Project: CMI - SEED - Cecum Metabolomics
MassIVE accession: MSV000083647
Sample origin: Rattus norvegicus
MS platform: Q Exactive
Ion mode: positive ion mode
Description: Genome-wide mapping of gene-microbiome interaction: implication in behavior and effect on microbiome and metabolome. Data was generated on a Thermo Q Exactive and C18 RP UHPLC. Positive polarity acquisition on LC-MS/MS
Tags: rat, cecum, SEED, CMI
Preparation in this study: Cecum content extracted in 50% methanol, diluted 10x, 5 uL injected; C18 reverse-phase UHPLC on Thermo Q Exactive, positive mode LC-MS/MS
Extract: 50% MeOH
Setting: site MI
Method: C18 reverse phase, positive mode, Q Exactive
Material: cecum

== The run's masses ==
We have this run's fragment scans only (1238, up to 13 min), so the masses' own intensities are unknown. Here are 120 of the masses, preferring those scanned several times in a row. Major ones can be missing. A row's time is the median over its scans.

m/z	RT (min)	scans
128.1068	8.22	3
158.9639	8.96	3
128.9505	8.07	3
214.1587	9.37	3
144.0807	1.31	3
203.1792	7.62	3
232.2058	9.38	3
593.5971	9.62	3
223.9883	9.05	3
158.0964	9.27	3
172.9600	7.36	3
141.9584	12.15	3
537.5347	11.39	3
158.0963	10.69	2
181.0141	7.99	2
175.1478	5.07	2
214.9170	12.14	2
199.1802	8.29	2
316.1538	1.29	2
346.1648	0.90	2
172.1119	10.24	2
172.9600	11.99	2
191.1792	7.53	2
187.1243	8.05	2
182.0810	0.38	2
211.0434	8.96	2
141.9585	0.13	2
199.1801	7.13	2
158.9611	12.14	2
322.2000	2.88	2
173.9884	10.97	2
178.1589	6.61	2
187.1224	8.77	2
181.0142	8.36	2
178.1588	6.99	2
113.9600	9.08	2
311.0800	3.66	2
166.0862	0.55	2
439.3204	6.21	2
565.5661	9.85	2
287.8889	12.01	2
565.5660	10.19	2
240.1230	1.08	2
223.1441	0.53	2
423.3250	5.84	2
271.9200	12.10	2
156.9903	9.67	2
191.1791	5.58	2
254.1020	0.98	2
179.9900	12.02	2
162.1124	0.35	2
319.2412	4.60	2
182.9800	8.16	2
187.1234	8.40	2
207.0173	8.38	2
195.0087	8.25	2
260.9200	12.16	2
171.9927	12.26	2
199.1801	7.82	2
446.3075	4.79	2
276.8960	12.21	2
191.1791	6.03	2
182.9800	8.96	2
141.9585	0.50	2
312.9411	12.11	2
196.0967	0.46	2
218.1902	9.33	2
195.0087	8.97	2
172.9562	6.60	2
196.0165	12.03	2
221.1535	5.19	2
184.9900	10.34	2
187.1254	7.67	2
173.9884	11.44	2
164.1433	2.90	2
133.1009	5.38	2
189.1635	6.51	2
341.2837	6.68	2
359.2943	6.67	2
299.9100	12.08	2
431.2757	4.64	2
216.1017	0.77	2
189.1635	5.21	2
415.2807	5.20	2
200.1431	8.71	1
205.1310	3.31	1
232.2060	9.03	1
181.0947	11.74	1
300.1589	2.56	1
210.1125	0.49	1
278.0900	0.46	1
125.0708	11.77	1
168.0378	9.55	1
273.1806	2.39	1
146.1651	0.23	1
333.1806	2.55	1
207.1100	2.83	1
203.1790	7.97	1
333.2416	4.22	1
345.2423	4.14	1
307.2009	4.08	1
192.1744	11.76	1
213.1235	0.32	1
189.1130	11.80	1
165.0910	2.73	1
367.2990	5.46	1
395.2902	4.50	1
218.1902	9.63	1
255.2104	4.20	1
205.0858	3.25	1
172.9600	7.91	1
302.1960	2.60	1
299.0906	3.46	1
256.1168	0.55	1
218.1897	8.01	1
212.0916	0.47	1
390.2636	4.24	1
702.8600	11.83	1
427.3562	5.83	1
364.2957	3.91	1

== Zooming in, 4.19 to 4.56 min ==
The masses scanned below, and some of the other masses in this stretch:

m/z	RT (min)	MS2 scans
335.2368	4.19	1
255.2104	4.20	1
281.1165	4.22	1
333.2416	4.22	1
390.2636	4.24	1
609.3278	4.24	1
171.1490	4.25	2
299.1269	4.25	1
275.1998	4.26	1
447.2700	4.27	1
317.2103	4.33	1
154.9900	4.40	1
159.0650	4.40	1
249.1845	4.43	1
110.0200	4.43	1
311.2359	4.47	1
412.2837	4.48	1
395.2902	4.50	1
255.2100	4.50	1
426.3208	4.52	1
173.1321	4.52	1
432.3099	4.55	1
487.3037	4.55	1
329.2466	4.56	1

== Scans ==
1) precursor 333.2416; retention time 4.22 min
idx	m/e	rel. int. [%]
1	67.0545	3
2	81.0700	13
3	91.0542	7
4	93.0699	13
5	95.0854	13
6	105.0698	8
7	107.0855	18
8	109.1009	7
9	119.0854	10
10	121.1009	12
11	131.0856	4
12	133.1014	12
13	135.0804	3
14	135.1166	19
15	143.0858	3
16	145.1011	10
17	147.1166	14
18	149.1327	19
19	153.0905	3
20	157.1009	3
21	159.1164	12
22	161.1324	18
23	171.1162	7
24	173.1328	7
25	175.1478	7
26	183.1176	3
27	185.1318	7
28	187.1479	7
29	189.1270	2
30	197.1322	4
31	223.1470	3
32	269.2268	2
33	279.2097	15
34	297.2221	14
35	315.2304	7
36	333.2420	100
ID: C21H33O3+; most likely C21H32O3 as [M+H]+. No structure assigned.
Candidates for C21H32O3 [M+H]+, with the chance of each: 0.10 CC12CCC3C(CCC4CC(O)CCC43C)C1CC=C2C(=O)CO (in silico) | 0.07 Alfaxalone, CC(=O)C1CCC2C3CCC4CC(O)CCC4(C)C3C(=O)CC12C | 0.06 CC(=O)C1=CC(O)C2C3CCC4CC(O)CCC4(C)C3CCC12C | 0.04 CC(=O)C1CC2C3CCC4CC(O)CCC4(C)C3CCC2(C)C1=O | 0.03 CC(=O)C12OC1CC1C3CCC4CC(O)CCC4(C)C3CCC12C | 0.70 other
Peak assignments: 333.2420 C21H33O3+ (precursor) | 315.2304 C21H31O2+ (loss of H2O) | 297.2221 C21H29O+ (loss of 2 H2O) | 279.2097 C21H27+ (loss of 3 H2O) | 269.2268 C20H29+ (loss of CH2O2 + H2O) | 189.1270 C13H17O+ | 187.1479 C14H19+ | 185.1318 C14H17+ | 183.1176 C14H15+ | 175.1478 C13H19+ | 173.1328 C13H17+ | 171.1162 C13H15+ | 161.1324 C12H17+ | 159.1164 C12H15+ | 157.1009 C12H13+ | 153.0905 C9H13O2+ | 149.1327 C11H17+ | 147.1166 C11H15+ | 145.1011 C11H13+ | 143.0858 C11H11+ | 135.1166 C10H15+ | 135.0804 C9H11O+ | 133.1014 C10H13+ | 131.0856 C10H11+ | 121.1009 C9H13+ | 119.0854 C9H11+ | 109.1009 C8H13+ | 107.0855 C8H11+ | 105.0698 C8H9+ | 95.0854 C7H11+ | 93.0699 C7H9+ | 91.0542 C7H7+ | 81.0700 C6H9+ | 67.0545 C5H7+

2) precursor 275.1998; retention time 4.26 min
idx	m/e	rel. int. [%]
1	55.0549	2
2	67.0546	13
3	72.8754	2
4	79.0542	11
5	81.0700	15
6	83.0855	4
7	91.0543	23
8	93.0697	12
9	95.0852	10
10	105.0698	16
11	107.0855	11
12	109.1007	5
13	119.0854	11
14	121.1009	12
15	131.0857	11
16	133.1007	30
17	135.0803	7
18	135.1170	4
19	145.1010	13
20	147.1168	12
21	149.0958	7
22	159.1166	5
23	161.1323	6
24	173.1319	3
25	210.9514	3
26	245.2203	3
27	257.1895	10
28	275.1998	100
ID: The ion is C18H27O2+. Likely class: Fatty Acyls.
Peak assignments: 275.1998 C18H27O2+ (precursor) | 257.1895 C18H25O+ (loss of H2O) | 173.1319 C13H17+ | 161.1323 C12H17+ | 159.1166 C12H15+ | 149.0958 C10H13O+ | 147.1168 C11H15+ | 145.1010 C11H13+ | 135.1170 C10H15+ | 135.0803 C9H11O+ | 133.1007 C10H13+ | 131.0857 C10H11+ | 121.1009 C9H13+ | 119.0854 C9H11+ | 109.1007 C8H13+ | 107.0855 C8H11+ | 105.0698 C8H9+ | 95.0852 C7H11+ | 93.0697 C7H9+ | 91.0543 C7H7+ | 83.0855 C6H11+ | 81.0700 C6H9+ | 79.0542 C6H7+ | 67.0546 C5H7+ | 55.0549 C4H7+

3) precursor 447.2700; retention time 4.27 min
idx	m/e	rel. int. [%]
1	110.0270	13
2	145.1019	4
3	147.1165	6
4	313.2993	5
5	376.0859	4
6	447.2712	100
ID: Ion formula probably C24H40NaO6+. This scan alone may not settle the call.

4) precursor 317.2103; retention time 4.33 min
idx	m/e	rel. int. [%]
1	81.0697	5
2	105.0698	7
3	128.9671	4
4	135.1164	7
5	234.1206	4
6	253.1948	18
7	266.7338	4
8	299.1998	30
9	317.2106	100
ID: The ion is C20H29O3+.
Candidates for C20H28O3 [M+H]+, with the chance of each: 0.26 CC12CC34CCC5C6(C)CCCC5(COC6=O)C3C(CC1C4)O2 | 0.06 C=C1CC23CC1CCC2C1(C)CCCCC2C(=O)OC(C21)C3O | 0.05 CC(C)c1ccc2c(c1)C(O)CC1C(C)(C(=O)O)CCCC21C | 0.05 Rosenonolactone, C=CC1(C)CCC2(C)C(C1)C(=O)CC1C3(C)CCCC12OC3=O | 0.03 C=CC1(C)CCC2(C)C(CCC34C(C=O)=CC(CC23)OC4O)C1 | 0.55 other
Peak assignments: 317.2106 C20H29O3+ (precursor) | 299.1998 C20H27O2+ (loss of H2O) | 253.1948 C19H25+ (loss of CH2O2 + H2O) | 135.1164 C10H15+ | 105.0698 C8H9+ | 81.0697 C6H9+

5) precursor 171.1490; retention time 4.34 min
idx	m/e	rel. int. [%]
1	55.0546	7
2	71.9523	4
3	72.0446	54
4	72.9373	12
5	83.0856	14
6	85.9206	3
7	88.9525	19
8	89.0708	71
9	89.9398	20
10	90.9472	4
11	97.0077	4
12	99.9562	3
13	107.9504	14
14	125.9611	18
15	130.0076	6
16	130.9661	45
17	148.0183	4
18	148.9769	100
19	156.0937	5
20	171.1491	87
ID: Ion formula probably C9H19N2O+.

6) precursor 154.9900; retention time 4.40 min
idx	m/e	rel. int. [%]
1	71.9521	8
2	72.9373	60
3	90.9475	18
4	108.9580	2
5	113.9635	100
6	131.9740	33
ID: Likely inorganic or metal-containing ion.

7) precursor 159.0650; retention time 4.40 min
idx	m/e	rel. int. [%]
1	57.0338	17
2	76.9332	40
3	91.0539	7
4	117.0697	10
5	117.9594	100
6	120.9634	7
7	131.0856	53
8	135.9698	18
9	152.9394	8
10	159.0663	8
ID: Likely inorganic or metal-containing ion. This scan alone may not settle the call.

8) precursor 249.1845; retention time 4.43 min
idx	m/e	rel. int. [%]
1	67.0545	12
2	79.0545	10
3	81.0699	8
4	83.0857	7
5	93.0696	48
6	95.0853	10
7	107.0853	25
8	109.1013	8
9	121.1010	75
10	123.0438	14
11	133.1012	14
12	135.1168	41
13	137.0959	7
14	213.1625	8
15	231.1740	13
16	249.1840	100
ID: The ion is C16H25O2+.
Peak assignments: 249.1840 C16H25O2+ (precursor) | 231.1740 C16H23O+ (loss of H2O) | 213.1625 C16H21+ (loss of 2 H2O) | 137.0959 C9H13O+ | 135.1168 C10H15+ | 133.1012 C10H13+ | 123.0438 C7H7O2+ | 121.1010 C9H13+ | 109.1013 C8H13+ | 107.0853 C8H11+ | 95.0853 C7H11+ | 93.0696 C7H9+ | 83.0857 C6H11+ | 81.0699 C6H9+ | 79.0545 C6H7+ | 67.0545 C5H7+

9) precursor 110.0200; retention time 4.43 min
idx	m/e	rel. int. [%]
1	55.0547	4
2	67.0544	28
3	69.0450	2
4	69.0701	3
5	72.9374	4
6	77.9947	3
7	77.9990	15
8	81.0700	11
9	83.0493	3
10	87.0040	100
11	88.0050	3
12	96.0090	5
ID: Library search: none. No formula scored well.

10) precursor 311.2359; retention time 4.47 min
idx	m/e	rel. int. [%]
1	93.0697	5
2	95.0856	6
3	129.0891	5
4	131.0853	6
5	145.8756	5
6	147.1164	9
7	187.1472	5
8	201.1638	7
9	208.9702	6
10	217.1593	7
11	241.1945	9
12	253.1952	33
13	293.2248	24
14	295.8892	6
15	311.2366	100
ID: The ion is C22H31O+.
Peak assignments: 311.2366 C22H31O+ (precursor) | 293.2248 C22H29+ (loss of H2O) | 253.1952 C19H25+ (loss of C3H6O) | 241.1945 C18H25+ (loss of C4H6O) | 217.1593 C15H21O+ (loss of C7H10) | 201.1638 C15H21+ | 187.1472 C14H19+ | 147.1164 C11H15+ | 131.0853 C10H11+ | 95.0856 C7H11+ | 93.0697 C7H9+

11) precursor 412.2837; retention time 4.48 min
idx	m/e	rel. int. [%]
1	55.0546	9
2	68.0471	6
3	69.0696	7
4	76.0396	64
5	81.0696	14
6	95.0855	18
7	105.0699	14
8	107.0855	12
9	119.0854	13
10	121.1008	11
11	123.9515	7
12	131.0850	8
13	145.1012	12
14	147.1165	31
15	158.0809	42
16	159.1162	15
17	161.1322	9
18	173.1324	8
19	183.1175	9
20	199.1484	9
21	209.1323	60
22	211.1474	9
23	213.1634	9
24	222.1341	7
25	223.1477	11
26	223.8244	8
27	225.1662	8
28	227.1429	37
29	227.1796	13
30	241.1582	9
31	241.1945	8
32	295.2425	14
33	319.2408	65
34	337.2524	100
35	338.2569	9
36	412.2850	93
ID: C26H38NO3+; most likely C26H41NO5 as [M+H-2H2O]+. No structure assigned.
Peak assignments: 412.2850 C26H38NO3+ (precursor) | 337.2524 C24H33O+ (loss of C2H5NO2) | 319.2408 C24H31+ (loss of C2H7NO3) | 295.2425 C22H31+ | 241.1945 C18H25+ | 241.1582 C17H21O+ | 227.1796 C17H23+ | 227.1429 C16H19O+ | 223.1477 C17H19+ | 213.1634 C16H21+ | 211.1474 C16H19+ | 209.1323 C16H17+ | 199.1484 C15H19+ | 183.1175 C14H15+ | 173.1324 C13H17+ | 161.1322 C12H17+ | 159.1162 C12H15+ | 158.0809 C7H12NO3+ | 147.1165 C11H15+ | 145.1012 C11H13+ | 131.0850 C10H11+ | 121.1008 C9H13+ | 119.0854 C9H11+ | 107.0855 C8H11+ | 105.0699 C8H9+ | 95.0855 C7H11+ | 81.0696 C6H9+ | 76.0396 C2H6NO2+ | 69.0696 C5H9+ | 55.0546 C4H7+

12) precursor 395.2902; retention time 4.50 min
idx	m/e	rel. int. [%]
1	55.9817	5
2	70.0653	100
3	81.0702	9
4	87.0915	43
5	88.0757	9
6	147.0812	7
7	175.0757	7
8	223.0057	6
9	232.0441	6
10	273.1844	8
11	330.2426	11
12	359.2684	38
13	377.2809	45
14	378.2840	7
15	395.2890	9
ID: C22H39N2O4+; most likely C22H38N2O4 as [M+H]+. No structure assigned.
Peak assignments: 395.2890 C22H39N2O4+ (precursor) | 377.2809 C22H37N2O3+ (loss of H2O) | 359.2684 C22H35N2O2+ (loss of 2 H2O) | 330.2426 C21H32NO2+ | 175.0757 C11H11O2+ | 147.0812 C10H11O+ | 88.0757 C4H10NO+ | 87.0915 C4H11N2+ | 81.0702 C6H9+ | 70.0653 C4H8N+

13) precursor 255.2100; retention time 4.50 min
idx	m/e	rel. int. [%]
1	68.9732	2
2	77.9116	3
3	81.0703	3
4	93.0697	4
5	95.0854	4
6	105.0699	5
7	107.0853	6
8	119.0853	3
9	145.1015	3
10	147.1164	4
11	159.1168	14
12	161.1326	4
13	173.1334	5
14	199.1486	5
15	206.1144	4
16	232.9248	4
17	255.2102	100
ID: Tentatively androst-5-en-3beta,17beta-diol, CC12CCC(O)CC1=CCC1C2CCC2(C)C(O)CCC12 or a related isomer (C19H30O2, [M+H-2H2O]+). Likely class: Steroids and steroid derivatives.
Candidates for C19H30O2 [M+H-2H2O]+, with the chance of each: 0.39 androst-5-en-3beta,17beta-diol, CC12CCC(O)CC1=CCC1C2CCC2(C)C(O)CCC12 | 0.13 CC12C=CCC1C1C(O)CC3CC(O)CCC3(C)C1CC2 | 0.05 Cetadiol, CC12CCC3C(CC=C4CC(O)CCC43C)C1CC(O)C2 | 0.43 other
Peak assignments: 255.2102 C19H27+ (precursor) | 199.1486 C15H19+ (loss of C4H8) | 161.1326 C12H17+ (loss of C7H10) | 159.1168 C12H15+ (loss of C7H12) | 147.1164 C11H15+ | 145.1015 C11H13+ | 119.0853 C9H11+ | 107.0853 C8H11+ | 105.0699 C8H9+ | 95.0854 C7H11+ | 93.0697 C7H9+ | 81.0703 C6H9+

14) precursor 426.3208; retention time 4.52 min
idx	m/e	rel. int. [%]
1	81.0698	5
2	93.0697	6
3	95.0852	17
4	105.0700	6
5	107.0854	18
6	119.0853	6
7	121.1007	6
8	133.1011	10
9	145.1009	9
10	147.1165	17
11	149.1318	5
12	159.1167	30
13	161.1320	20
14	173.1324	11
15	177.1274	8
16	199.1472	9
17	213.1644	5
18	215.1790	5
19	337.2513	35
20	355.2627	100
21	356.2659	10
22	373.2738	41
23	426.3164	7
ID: Likely Muricholic acid, CC(CCC(=O)O)C1CCC2C3C(O)C(O)C4CC(O)CCC4(C)C3CCC12C (C24H40O5, [M+NH4]+).
Candidates for C24H40O5 [M+NH4]+, with the chance of each: 0.72 Muricholic acid, CC(CCC(=O)O)C1CCC2C3C(O)C(O)C4CC(O)CCC4(C)C3CCC12C | 0.05 CC(CCC(=O)O)C1CCC2C3C(O)CC4CC(O)CCC4(C)C3C(O)CC12C | 0.23 other
Peak assignments: 426.3164 C24H44NO5+ (precursor) | 373.2738 C24H37O3+ (loss of 2 H2O + NH3) | 355.2627 C24H35O2+ | 337.2513 C24H33O+ | 215.1790 C16H23+ | 213.1644 C16H21+ | 199.1472 C15H19+ | 177.1274 C12H17O+ | 173.1324 C13H17+ | 161.1320 C12H17+ | 159.1167 C12H15+ | 149.1318 C11H17+ | 147.1165 C11H15+ | 145.1009 C11H13+ | 133.1011 C10H13+ | 121.1007 C9H13+ | 119.0853 C9H11+ | 107.0854 C8H11+ | 105.0700 C8H9+ | 95.0852 C7H11+ | 93.0697 C7H9+ | 81.0698 C6H9+

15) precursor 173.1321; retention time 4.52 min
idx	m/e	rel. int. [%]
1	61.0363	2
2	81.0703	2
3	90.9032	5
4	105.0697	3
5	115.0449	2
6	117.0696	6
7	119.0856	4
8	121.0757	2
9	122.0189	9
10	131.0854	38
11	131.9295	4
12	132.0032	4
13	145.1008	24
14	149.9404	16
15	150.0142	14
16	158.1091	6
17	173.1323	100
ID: The ion is C13H17+. Possibly formed in the source.
Peak assignments: 173.1323 C13H17+ (precursor) | 158.1091 C12H14+• | 145.1008 C11H13+ (loss of C2H4) | 131.0854 C10H11+ (loss of C3H6) | 119.0856 C9H11+ (loss of C4H6) | 117.0696 C9H9+ (loss of C4H8) | 105.0697 C8H9+ (loss of C5H8) | 81.0703 C6H9+ (loss of C7H8)

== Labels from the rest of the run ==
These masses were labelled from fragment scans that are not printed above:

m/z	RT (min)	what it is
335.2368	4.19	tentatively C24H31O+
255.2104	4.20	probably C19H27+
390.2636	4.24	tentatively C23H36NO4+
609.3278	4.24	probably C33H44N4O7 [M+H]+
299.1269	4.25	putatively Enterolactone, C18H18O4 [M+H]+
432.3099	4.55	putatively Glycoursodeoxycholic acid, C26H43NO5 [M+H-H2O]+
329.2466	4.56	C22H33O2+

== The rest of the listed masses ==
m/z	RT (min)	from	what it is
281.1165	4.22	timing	probably [M+H-H2O]+ of the molecule that gives 299.1269 (putatively Enterolactone)
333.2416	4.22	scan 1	probably C21H32O3 [M+H]+
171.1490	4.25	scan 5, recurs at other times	tentatively C9H19N2O+ (perhaps background, or a peak's tail)
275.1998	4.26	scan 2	C18H27O2+
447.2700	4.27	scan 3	tentatively C24H40NaO6+
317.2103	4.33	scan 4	C20H29O3+
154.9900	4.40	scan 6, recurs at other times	probably an inorganic or metal-containing ion (perhaps background, or a peak's tail)
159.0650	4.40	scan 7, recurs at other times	probably an inorganic or metal-containing ion (perhaps background, or a peak's tail)
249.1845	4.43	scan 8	C16H25O2+
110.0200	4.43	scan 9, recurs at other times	unknown (perhaps background, or a peak's tail)
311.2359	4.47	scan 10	C22H31O+
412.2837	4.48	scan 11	probably C26H41NO5 [M+H-2H2O]+
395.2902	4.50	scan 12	probably C22H38N2O4 [M+H]+
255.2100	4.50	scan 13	tentatively androst-5-en-3beta,17beta-diol or an isomer, C19H30O2 [M+H-2H2O]+
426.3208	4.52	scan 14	likely Muricholic acid, C24H40O5 [M+NH4]+
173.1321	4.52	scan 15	C13H17+
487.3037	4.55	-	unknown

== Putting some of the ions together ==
- At 4.25 min, 2 masses probably come from one molecule, putatively Enterolactone (C18H18O4): 299.1269 [M+H]+ and 281.1165 [M+H-H2O]+.